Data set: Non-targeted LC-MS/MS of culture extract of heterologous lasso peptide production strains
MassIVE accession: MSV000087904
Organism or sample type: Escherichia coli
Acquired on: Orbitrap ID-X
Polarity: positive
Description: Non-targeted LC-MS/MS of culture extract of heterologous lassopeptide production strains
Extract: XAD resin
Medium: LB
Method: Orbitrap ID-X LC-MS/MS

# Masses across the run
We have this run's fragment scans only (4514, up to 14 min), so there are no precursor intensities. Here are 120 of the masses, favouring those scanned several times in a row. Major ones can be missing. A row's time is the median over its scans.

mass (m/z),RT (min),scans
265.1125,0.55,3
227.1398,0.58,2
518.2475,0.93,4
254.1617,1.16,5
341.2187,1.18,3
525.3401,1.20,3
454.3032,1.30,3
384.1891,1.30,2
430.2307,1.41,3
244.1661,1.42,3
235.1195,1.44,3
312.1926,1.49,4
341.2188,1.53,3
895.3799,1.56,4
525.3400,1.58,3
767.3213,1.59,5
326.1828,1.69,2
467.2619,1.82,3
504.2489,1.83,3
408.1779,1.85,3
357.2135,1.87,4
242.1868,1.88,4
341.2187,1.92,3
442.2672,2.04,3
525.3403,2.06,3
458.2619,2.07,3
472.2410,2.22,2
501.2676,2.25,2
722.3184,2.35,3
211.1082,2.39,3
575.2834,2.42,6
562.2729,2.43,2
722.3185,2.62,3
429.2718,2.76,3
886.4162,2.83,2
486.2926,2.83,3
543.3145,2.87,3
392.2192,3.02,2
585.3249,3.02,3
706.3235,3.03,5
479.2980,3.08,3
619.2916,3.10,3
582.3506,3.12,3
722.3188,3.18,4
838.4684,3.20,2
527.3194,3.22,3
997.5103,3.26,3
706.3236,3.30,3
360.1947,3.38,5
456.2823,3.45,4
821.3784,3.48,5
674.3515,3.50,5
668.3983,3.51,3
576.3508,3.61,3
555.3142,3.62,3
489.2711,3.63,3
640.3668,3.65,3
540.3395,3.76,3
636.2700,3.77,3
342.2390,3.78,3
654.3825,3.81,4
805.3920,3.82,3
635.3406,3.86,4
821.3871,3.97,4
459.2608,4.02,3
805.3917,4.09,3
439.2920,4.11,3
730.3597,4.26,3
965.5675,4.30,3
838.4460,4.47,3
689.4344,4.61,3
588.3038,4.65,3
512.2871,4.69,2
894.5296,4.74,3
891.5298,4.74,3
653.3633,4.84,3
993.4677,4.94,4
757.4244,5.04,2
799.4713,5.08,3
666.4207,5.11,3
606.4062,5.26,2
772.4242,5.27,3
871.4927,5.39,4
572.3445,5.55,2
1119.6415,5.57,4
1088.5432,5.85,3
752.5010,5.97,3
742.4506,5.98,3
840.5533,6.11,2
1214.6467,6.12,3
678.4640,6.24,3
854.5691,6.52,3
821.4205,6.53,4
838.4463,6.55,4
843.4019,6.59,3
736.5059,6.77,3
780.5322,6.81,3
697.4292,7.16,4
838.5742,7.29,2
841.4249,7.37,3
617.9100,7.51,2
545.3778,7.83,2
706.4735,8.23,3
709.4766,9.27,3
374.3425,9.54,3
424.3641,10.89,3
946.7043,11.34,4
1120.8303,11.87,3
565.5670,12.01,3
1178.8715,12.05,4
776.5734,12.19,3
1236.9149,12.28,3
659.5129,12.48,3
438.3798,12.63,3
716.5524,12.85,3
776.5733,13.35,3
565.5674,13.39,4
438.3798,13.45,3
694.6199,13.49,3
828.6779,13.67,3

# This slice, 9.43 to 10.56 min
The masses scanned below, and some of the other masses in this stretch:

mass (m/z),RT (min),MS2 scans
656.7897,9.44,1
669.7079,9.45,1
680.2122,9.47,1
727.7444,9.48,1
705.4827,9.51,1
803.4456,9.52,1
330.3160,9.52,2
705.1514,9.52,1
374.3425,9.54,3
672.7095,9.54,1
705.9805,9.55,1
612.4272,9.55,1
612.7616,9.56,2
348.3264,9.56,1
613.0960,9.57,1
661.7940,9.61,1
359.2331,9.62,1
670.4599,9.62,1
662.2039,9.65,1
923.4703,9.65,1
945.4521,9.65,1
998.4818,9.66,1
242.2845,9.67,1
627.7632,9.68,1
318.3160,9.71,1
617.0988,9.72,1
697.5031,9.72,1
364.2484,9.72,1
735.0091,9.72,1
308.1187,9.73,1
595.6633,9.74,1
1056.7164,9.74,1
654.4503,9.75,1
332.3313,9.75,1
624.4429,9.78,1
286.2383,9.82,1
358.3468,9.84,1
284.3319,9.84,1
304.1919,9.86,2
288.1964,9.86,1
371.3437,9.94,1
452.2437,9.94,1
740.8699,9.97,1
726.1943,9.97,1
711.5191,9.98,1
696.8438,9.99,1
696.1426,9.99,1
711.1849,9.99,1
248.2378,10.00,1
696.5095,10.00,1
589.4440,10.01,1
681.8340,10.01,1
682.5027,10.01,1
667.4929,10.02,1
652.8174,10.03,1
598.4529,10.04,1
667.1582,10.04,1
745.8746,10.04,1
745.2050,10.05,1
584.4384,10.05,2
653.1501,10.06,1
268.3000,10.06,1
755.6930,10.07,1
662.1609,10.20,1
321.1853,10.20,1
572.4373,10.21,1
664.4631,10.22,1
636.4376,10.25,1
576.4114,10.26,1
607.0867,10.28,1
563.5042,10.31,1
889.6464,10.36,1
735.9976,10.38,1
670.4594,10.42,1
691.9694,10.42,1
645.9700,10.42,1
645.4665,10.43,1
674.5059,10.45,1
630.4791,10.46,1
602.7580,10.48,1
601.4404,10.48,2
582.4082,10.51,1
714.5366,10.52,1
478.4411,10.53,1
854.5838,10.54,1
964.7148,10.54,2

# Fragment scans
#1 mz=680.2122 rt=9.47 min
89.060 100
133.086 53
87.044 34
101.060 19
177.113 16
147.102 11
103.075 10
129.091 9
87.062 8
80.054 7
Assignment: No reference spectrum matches. No confident formula. By mass alone: 147.102 C7H15O3+, 133.086 C6H13O3+, 129.091 C7H13O2+, 103.075 C5H11O2+, 101.060 C5H9O2+, 89.060 C4H9O2+, 87.044 C4H7O2+. Possible markers: 133.086 (polyethylene glycol unit), 89.060 (polyethylene glycol unit).

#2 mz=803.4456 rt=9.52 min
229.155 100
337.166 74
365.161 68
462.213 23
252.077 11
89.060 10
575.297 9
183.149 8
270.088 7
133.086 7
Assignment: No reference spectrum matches. No confident formula. By mass alone: 133.086 C6H13O3+, 89.060 C4H9O2+.

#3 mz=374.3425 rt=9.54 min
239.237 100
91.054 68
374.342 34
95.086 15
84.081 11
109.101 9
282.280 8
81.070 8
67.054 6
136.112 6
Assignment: Likely formula C25H44NO ([M]+, ion C25H44NO+). (p = 0.89). Likely class: Benzene and substituted derivatives.
Structure candidates for C25H44NO [M]+, most likely first:
- 15% CCCCCCCCCCCC(=O)CCCC[N+](C)(C)Cc1ccccc1 (in silico)
- 6% CCCCCCCCCCCCC(=O)CCC[N+](C)(C)Cc1ccccc1 (in silico)
- 79% not listed
Peaks:
- 67.054 = C5H7+
- 81.070 = C6H9+
- 84.081 = C5H10N+
- 91.054 = C7H7+
- 95.086 = C7H11+
- 109.101 = C8H13+
- 136.112 = C9H14N+
- 239.237 = C16H31O+ (loss of C9H13N)
- 282.280 = C18H36NO+ (loss of C7H8)
- 374.342 = C25H44NO+ precursor

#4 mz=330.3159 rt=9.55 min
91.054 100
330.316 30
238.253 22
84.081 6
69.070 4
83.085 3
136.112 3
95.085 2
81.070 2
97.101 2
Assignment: Ion formula C23H40N+; adduct and structure open. (p = 1.00).
Peaks:
- 84.081 = C5H10N+
- 91.054 = C7H7+
- 238.253 = C16H32N+ (loss of C7H8)
- 330.316 = C23H40N+ precursor

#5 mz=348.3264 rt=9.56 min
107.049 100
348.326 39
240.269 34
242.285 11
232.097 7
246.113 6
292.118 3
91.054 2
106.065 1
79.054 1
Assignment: Ion formula C23H42NO+; adduct and structure open. (p = 0.99).
Structure candidates for C23H42NO [M]+, most likely first:
- 8% CCCCCCCCCCCCCC[N+](C)(C)Cc1cccc(O)c1 (in silico)
- 4% CCCCCCCCCCCCCC[N+](C)(C)C(O)c1ccccc1 (in silico)
- 88% not listed
Peaks:
- 107.049 = C7H7O+
- 240.269 = C16H34N+ (loss of C7H8O)
- 242.285 = C16H36N+ (loss of C7H6O)
- 348.326 = C23H42NO+ precursor

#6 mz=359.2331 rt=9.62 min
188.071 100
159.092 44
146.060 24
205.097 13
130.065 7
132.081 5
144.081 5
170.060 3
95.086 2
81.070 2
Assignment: Level 2: C10:0 N-Acyl Tryptophan | C21H30N2O3 | [M+H]+ | CCCCCCCCCC(=O)NC(Cc1c[nH]c2ccccc12)C(=O)O.
Peaks:
- 81.070 = C6H9+
- 95.086 = C7H11+
- 130.065 = C9H8N+ indolylmethyl (quinolinium)
- 132.081 = C9H10N+ from *Cc1c[nH]c2ccccc12
- 144.081 = C10H10N+
- 146.060 = C9H8NO+
- 159.092 = C10H11N2+ tryptophan immonium
- 170.060 = C11H8NO+ (loss of C10H23NO2)
- 188.071 = C11H10NO2+ from *C(Cc1c[nH]c2ccccc12)C(=O)O
- 205.097 = C11H13N2O2+ from *NC(Cc1c[nH]c2ccccc12)C(=O)O

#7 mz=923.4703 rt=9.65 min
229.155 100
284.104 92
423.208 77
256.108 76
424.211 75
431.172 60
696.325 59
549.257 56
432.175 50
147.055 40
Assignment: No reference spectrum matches. No confident formula.

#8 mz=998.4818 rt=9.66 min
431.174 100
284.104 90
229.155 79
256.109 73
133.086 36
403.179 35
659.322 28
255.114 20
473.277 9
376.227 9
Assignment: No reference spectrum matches. No confident formula. By mass alone: 133.086 C6H13O3+. Possible markers: 133.086 (polyethylene glycol unit).

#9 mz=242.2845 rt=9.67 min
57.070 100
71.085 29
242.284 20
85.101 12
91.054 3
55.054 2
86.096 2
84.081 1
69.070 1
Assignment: Ion formula C16H36N+; adduct and structure open. (p = 1.00). Likely class: Organonitrogen compounds.
Peaks:
- 57.070 = C4H9+ (loss of C12H27N)
- 71.085 = C5H11+ (loss of C11H25N)
- 85.101 = C6H13+ (loss of C10H23N)
- 242.284 = C16H36N+ precursor

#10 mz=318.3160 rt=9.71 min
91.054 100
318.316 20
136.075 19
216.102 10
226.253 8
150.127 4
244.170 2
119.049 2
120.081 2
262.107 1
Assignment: Ion formula C22H40N+; adduct and structure open. (p = 1.00). Likely class: Benzene and substituted derivatives.
Structure candidates for C22H40N [M]+, most likely first:
- 20% Benzalkonium, CCCCCCCCCCCCC[N+](C)(C)Cc1ccccc1
- 6% CCCCCCCCCCC(C)[N+](C)(CC)Cc1ccccc1 (in silico)
- 74% not listed
Peaks:
- 91.054 = C7H7+
- 150.127 = C10H16N+ (loss of C12H24)
- 226.253 = C15H32N+ (loss of C7H8)
- 318.316 = C22H40N+ precursor

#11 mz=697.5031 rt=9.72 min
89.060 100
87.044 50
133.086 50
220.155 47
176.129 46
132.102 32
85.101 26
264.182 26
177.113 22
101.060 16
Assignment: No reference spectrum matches. No confident formula. By mass alone: 133.086 C6H13O3+, 132.102 C6H14NO2+, 101.060 C5H9O2+, 89.060 C4H9O2+, 87.044 C4H7O2+, 85.101 C6H13+. Possible markers: 133.086 (polyethylene glycol unit), 89.060 (polyethylene glycol unit).

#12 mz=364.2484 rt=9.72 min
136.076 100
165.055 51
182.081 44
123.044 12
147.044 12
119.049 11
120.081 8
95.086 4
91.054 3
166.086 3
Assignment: Putatively N-Dodecanoyl-L-Tyrosine (C21H33NO4, [M+H]+): CCCCCCCCCCCC(=O)NC(Cc1ccc(O)cc1)C(=O)O Chain isomers are possible. (Carboxylic acids and derivatives).
Peaks:
- 91.054 = C7H7+
- 95.086 = C7H11+
- 119.049 = C8H7O+
- 123.044 = C7H7O2+
- 136.076 = C8H10NO+
- 147.044 = C9H7O2+
- 165.055 = C9H9O3+ (loss of C12H25NO)
- 182.081 = C9H12NO3+ (loss of C12H22O)

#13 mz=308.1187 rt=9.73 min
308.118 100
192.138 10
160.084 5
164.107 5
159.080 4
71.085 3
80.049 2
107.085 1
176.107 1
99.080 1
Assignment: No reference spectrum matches. No confident formula. By mass alone: 107.085 C8H11+, 80.049 C5H6N+, 71.085 C5H11+.

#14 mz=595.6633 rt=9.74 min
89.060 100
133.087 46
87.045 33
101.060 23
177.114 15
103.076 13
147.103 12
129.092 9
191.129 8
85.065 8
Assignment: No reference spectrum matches. No confident formula. By mass alone: 103.076 C5H11O2+, 101.060 C5H9O2+, 89.060 C4H9O2+, 87.045 C4H7O2+, 85.065 C5H9O+. Possible markers: 89.060 (polyethylene glycol unit).

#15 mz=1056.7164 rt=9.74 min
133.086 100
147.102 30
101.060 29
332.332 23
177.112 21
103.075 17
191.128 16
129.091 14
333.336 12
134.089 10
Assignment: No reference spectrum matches. No confident formula. By mass alone: 147.102 C7H15O3+, 133.086 C6H13O3+, 129.091 C7H13O2+, 103.075 C5H11O2+, 101.060 C5H9O2+. Possible markers: 133.086 (polyethylene glycol unit).

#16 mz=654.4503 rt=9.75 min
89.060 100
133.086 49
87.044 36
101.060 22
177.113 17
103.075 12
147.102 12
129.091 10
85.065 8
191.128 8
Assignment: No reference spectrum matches. No confident formula. By mass alone: 147.102 C7H15O3+, 133.086 C6H13O3+, 129.091 C7H13O2+, 103.075 C5H11O2+, 101.060 C5H9O2+, 89.060 C4H9O2+, 87.044 C4H7O2+, 85.065 C5H9O+. Possible markers: 133.086 (polyethylene glycol unit), 89.060 (polyethylene glycol unit).

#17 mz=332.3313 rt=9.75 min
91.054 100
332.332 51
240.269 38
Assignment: Benzyl-dimethyl-tetradecylammonium, CCCCCCCCCCCCCC[N+](C)(C)Cc1ccccc1 or a close isomer (C23H42N, [M]+). (p = 0.97). Likely class: Benzene and substituted derivatives.
Peaks:
- 91.054 = C7H7+
- 240.269 = C16H34N+ (loss of C7H8)
- 332.332 = C23H42N+ precursor

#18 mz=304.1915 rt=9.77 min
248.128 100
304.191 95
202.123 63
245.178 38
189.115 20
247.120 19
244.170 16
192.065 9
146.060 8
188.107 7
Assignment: Ion formula C18H26NO3+; adduct and structure open. (p = 1.00).
Peaks:
- 146.060 = C9H8NO+ (loss of C9H18O2)
- 188.107 = C12H14NO+ (loss of C6H12O2)
- 189.115 = C12H15NO+•
- 192.065 = C10H10NO3+ (loss of C8H16)
- 202.123 = C13H16NO+ (loss of C5H10O2)
- 244.170 = C16H22NO+ (loss of C2H4O2)
- 245.178 = C16H23NO+•
- 247.120 = C14H17NO3+•
- 248.128 = C14H18NO3+ (loss of C4H8)
- 304.191 = C18H26NO3+ precursor

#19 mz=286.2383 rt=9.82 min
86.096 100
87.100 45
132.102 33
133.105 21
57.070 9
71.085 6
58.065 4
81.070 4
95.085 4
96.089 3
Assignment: Likely formula C16H31NO3 ([M+H]+, ion C16H32NO3+). (p = 0.95). Likely class: Carboxylic acids and derivatives.
Peaks:
- 57.070 = C4H9+
- 58.065 = C3H8N+
- 71.085 = C5H11+
- 81.070 = C6H9+
- 86.096 = C5H12N+
- 132.102 = C6H14NO2+ (loss of C10H18O)

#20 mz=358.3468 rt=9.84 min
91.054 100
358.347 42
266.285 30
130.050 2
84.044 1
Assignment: Ion formula C25H44N+; adduct and structure open. (p = 0.98).
Structure candidates, most likely first:
- 18% benzyl-[(E)-hexadec-9-enyl]-dimethylazanium, CCCCCCC=CCCCCCCCC[N+](C)(C)Cc1ccccc1 as [M]+
- 14% N-benzyloctadec-9-en-1-amine, CCCCCCCCC=CCCCCCCCCNCc1ccccc1 as [M+H]+
- 7% benzyl-hexadec-1-enyl-dimethylazanium, CCCCCCCCCCCCCCC=C[N+](C)(C)Cc1ccccc1 as [M]+
- 61% not listed
Peaks:
- 91.054 = C7H7+
- 266.285 = C18H36N+ (loss of C7H8)
- 358.347 = C25H44N+ precursor

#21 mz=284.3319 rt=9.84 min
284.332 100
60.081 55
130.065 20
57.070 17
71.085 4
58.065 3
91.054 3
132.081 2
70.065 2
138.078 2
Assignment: Likely formula C19H42N ([M]+, ion C19H42N+). (p = 0.93). Likely class: Organonitrogen compounds.
Structure candidates for C19H42N [M]+, most likely first:
- 36% cetrimonium, CCCCCCCCCCCCCCCC[N+](C)(C)C
- 64% not listed
Peaks:
- 57.070 = C4H9+
- 58.065 = C3H8N+
- 60.081 = C3H10N+
- 71.085 = C5H11+
- 284.332 = C19H42N+ precursor

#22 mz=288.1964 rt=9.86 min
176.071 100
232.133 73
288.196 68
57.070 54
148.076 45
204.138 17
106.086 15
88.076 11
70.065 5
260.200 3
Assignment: Ion formula C18H26NO2+; adduct and structure open. (p = 1.00).
Peaks:
- 57.070 = C4H9+
- 70.065 = C4H8N+
- 88.076 = C4H10NO+
- 106.086 = C4H12NO2+ (loss of C14H14)
- 148.076 = C9H10NO+ (loss of C9H16O)
- 176.071 = C10H10NO2+ (loss of C8H16)
- 204.138 = C13H18NO+ (loss of C5H8O)
- 232.133 = C14H18NO2+ (loss of C4H8)
- 288.196 = C18H26NO2+ precursor

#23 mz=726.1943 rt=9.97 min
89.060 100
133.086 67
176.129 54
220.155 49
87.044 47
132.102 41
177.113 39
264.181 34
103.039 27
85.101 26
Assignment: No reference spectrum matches. Formula candidates: C24H40NO24+, score 0.82. Under C24H40NO24+: assigned ions: 264.181 C12H26NO5+, 220.155 C10H22NO4+, 177.113 C8H17O4+, 176.129 C8H18NO3+, 133.086 C6H13O3+, 132.102 C6H14NO2+, 103.039 C4H7O3+, 89.060 C4H9O2+, 87.044 C4H7O2+, 85.101 C6H13+.

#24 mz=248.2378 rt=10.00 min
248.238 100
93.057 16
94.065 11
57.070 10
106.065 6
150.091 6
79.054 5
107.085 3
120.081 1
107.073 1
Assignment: Ion formula C17H30N+; adduct and structure open. (p = 1.00). Likely class: Pyridines and derivatives.
Peaks:
- 57.070 = C4H9+ (loss of C13H21N)
- 79.054 = C6H7+ (loss of C11H23N)
- 93.057 = C6H7N+•
- 94.065 = C6H8N+ (loss of C11H22)
- 106.065 = C7H8N+ (loss of C10H22)
- 107.085 = C8H11+ (loss of C9H19N)
- 120.081 = C8H10N+ (loss of C9H20)
- 248.238 = C17H30N+ precursor

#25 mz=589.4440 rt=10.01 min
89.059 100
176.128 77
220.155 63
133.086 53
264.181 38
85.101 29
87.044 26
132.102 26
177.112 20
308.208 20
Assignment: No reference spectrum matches. Formula candidates: C31H61N2O8+, score 0.75. Under C31H61N2O8+: fragments: 308.208 C14H30NO6+, 264.181 C12H26NO5+, 220.155 C10H22NO4+, 176.128 C8H18NO3+, 132.102 C6H14NO2+, 87.044 C4H7O2+, 85.101 C6H13+.

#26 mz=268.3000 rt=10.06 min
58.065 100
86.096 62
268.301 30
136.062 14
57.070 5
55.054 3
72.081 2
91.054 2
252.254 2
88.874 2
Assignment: Ion formula C18H38N+; adduct and structure open. Possibly formed in the source. (p = 0.91).
Peaks:
- 57.070 = C4H9+
- 58.065 = C3H8N+
- 86.096 = C5H12N+ (loss of C13H26)
- 268.301 = C18H38N+ precursor

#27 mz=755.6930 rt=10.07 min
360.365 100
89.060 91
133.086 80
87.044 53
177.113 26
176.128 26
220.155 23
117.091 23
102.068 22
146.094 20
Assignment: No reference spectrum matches. No confident formula. By mass alone: 133.086 C6H13O3+, 117.091 C6H13O2+, 89.060 C4H9O2+, 87.044 C4H7O2+. Possible markers: 133.086 (polyethylene glycol unit), 89.060 (polyethylene glycol unit).

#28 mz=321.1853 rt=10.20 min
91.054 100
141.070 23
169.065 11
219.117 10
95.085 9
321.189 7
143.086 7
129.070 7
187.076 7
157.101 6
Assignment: Likely formula C22H24O2 ([M+H]+, ion C22H25O2+). (p = 0.90).
Peaks:
- 91.054 = C7H7+
- 95.085 = C7H11+
- 129.070 = C10H9+ (loss of C12H16O2)
- 141.070 = C11H9+ (loss of C11H16O2)
- 143.086 = C11H11+ (loss of C11H14O2)
- 157.101 = C12H13+ (loss of C10H12O2)
- 169.065 = C12H9O+ (loss of C10H16O)
- 187.076 = C12H11O2+ (loss of C10H14)
- 219.117 = C17H15+ (loss of C5H10O2)
- 321.189 = C22H25O2+ precursor

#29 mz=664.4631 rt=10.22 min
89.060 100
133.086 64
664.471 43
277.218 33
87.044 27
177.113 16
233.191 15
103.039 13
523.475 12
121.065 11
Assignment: Likely formula C34H62O11 ([M+NH4]+, ion C34H66NO11+). (p = 0.93).
Structure candidates for C34H62O11 [M+NH4]+, most likely first:
- 48% Oxtoxynol-10, CC(C)(C)CC(C)(C)c1ccc(OCCOCCOCCOCCOCCOCCOCCOCCOCCOCCO)cc1
- 10% CCCCCCCCc1ccc(OCCOCCOCCOCCOCCOCCOCCOCCOCCOCCO)cc1
- 42% not listed
Peaks:
- 87.044 = C4H7O2+
- 89.060 = C4H9O2+
- 103.039 = C4H7O3+
- 121.065 = C8H9O+
- 133.086 = C6H13O3+
- 177.113 = C8H17O4+
- 277.218 = C18H29O2+
- 664.471 = C34H66NO11+ precursor

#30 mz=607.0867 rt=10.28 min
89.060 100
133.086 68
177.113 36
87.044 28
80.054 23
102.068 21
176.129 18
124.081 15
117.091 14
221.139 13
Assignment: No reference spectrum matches. No confident formula. By mass alone: 133.086 C6H13O3+, 117.091 C6H13O2+, 89.060 C4H9O2+, 87.044 C4H7O2+. Possible markers: 133.086 (polyethylene glycol unit), 89.060 (polyethylene glycol unit).

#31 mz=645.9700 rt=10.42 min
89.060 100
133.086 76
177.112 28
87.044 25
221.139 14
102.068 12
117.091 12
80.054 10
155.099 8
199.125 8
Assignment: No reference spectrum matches. No confident formula. By mass alone: 133.086 C6H13O3+, 117.091 C6H13O2+, 89.060 C4H9O2+, 87.044 C4H7O2+. Possible markers: 133.086 (polyethylene glycol unit), 89.060 (polyethylene glycol unit).

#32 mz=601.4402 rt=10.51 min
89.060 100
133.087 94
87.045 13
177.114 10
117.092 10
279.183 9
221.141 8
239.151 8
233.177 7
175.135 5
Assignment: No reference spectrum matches. No confident formula. By mass alone: 117.092 C6H13O2+, 89.060 C4H9O2+, 87.045 C4H7O2+. Possible markers: 89.060 (polyethylene glycol unit).

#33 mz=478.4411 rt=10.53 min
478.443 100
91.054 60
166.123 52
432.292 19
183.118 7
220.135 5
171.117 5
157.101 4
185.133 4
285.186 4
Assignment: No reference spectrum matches. No confident formula. By mass alone: 171.117 C13H15+, 166.123 C10H16NO+, 157.101 C12H13+, 91.054 C7H7+. Possible markers: 91.054 (benzyl or tropylium).

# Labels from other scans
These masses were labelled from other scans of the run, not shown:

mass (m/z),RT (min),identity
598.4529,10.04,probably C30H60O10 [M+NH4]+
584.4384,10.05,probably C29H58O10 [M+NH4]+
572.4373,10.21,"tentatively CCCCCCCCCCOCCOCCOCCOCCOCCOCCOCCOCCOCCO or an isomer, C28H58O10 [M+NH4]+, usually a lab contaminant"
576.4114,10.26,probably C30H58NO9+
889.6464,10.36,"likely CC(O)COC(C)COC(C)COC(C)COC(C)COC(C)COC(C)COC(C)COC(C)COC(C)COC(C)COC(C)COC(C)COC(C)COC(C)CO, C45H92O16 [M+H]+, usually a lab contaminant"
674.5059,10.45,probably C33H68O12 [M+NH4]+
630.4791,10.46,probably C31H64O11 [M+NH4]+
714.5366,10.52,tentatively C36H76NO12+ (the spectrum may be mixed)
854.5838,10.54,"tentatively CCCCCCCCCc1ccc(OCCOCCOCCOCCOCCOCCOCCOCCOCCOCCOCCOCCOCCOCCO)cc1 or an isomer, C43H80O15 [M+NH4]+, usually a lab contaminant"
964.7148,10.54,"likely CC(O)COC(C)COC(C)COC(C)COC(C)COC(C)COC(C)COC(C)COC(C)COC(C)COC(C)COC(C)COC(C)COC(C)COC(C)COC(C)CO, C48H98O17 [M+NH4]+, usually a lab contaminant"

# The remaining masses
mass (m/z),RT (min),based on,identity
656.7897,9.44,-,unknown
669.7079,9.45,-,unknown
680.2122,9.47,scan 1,unknown
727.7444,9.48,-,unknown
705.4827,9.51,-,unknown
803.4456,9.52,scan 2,unknown
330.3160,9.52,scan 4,C23H40N+
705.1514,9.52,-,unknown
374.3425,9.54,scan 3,probably C25H44NO [M]+
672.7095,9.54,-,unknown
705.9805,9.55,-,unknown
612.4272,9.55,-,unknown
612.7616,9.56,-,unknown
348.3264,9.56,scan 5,C23H42NO+
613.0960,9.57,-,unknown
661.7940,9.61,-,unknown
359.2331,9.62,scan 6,"putatively C10:0 N-Acyl Tryptophan, C21H30N2O3 [M+H]+"
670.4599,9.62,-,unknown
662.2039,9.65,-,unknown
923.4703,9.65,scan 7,unknown
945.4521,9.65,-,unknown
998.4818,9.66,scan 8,unknown
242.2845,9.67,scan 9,C16H36N+
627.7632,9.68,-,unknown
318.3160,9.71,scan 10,C22H40N+
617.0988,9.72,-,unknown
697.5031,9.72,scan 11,unknown
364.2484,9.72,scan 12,"putatively N-Dodecanoyl-L-Tyrosine or an isomer, C21H33NO4 [M+H]+"
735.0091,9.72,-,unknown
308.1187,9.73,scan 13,unknown
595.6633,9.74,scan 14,unknown
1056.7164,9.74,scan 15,unknown
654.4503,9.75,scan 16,unknown
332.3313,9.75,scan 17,"Benzyl-dimethyl-tetradecylammonium or an isomer, C23H42N [M]+, usually a lab contaminant"
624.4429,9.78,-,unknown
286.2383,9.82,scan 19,probably C16H31NO3 [M+H]+
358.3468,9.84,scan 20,C25H44N+
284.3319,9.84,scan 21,probably C19H42N [M]+
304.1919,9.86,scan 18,C18H26NO3+
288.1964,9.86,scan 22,C18H26NO2+
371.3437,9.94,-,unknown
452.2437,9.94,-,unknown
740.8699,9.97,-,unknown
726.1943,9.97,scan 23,unknown
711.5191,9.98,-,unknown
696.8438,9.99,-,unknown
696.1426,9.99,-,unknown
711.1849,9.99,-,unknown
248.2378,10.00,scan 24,C17H30N+
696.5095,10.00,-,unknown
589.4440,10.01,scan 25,unknown
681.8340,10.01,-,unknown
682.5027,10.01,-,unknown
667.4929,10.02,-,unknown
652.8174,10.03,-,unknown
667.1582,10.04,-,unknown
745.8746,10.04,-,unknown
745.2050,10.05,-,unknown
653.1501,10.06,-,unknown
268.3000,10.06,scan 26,C18H38N+
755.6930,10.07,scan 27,unknown
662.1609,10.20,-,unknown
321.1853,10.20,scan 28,probably C22H24O2 [M+H]+
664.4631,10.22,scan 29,probably C34H62O11 [M+NH4]+
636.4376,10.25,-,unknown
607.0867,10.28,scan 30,unknown
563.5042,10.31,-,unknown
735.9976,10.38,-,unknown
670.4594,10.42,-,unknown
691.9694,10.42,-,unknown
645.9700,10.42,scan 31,unknown
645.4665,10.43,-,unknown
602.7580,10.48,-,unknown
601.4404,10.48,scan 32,unknown
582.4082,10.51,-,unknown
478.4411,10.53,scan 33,unknown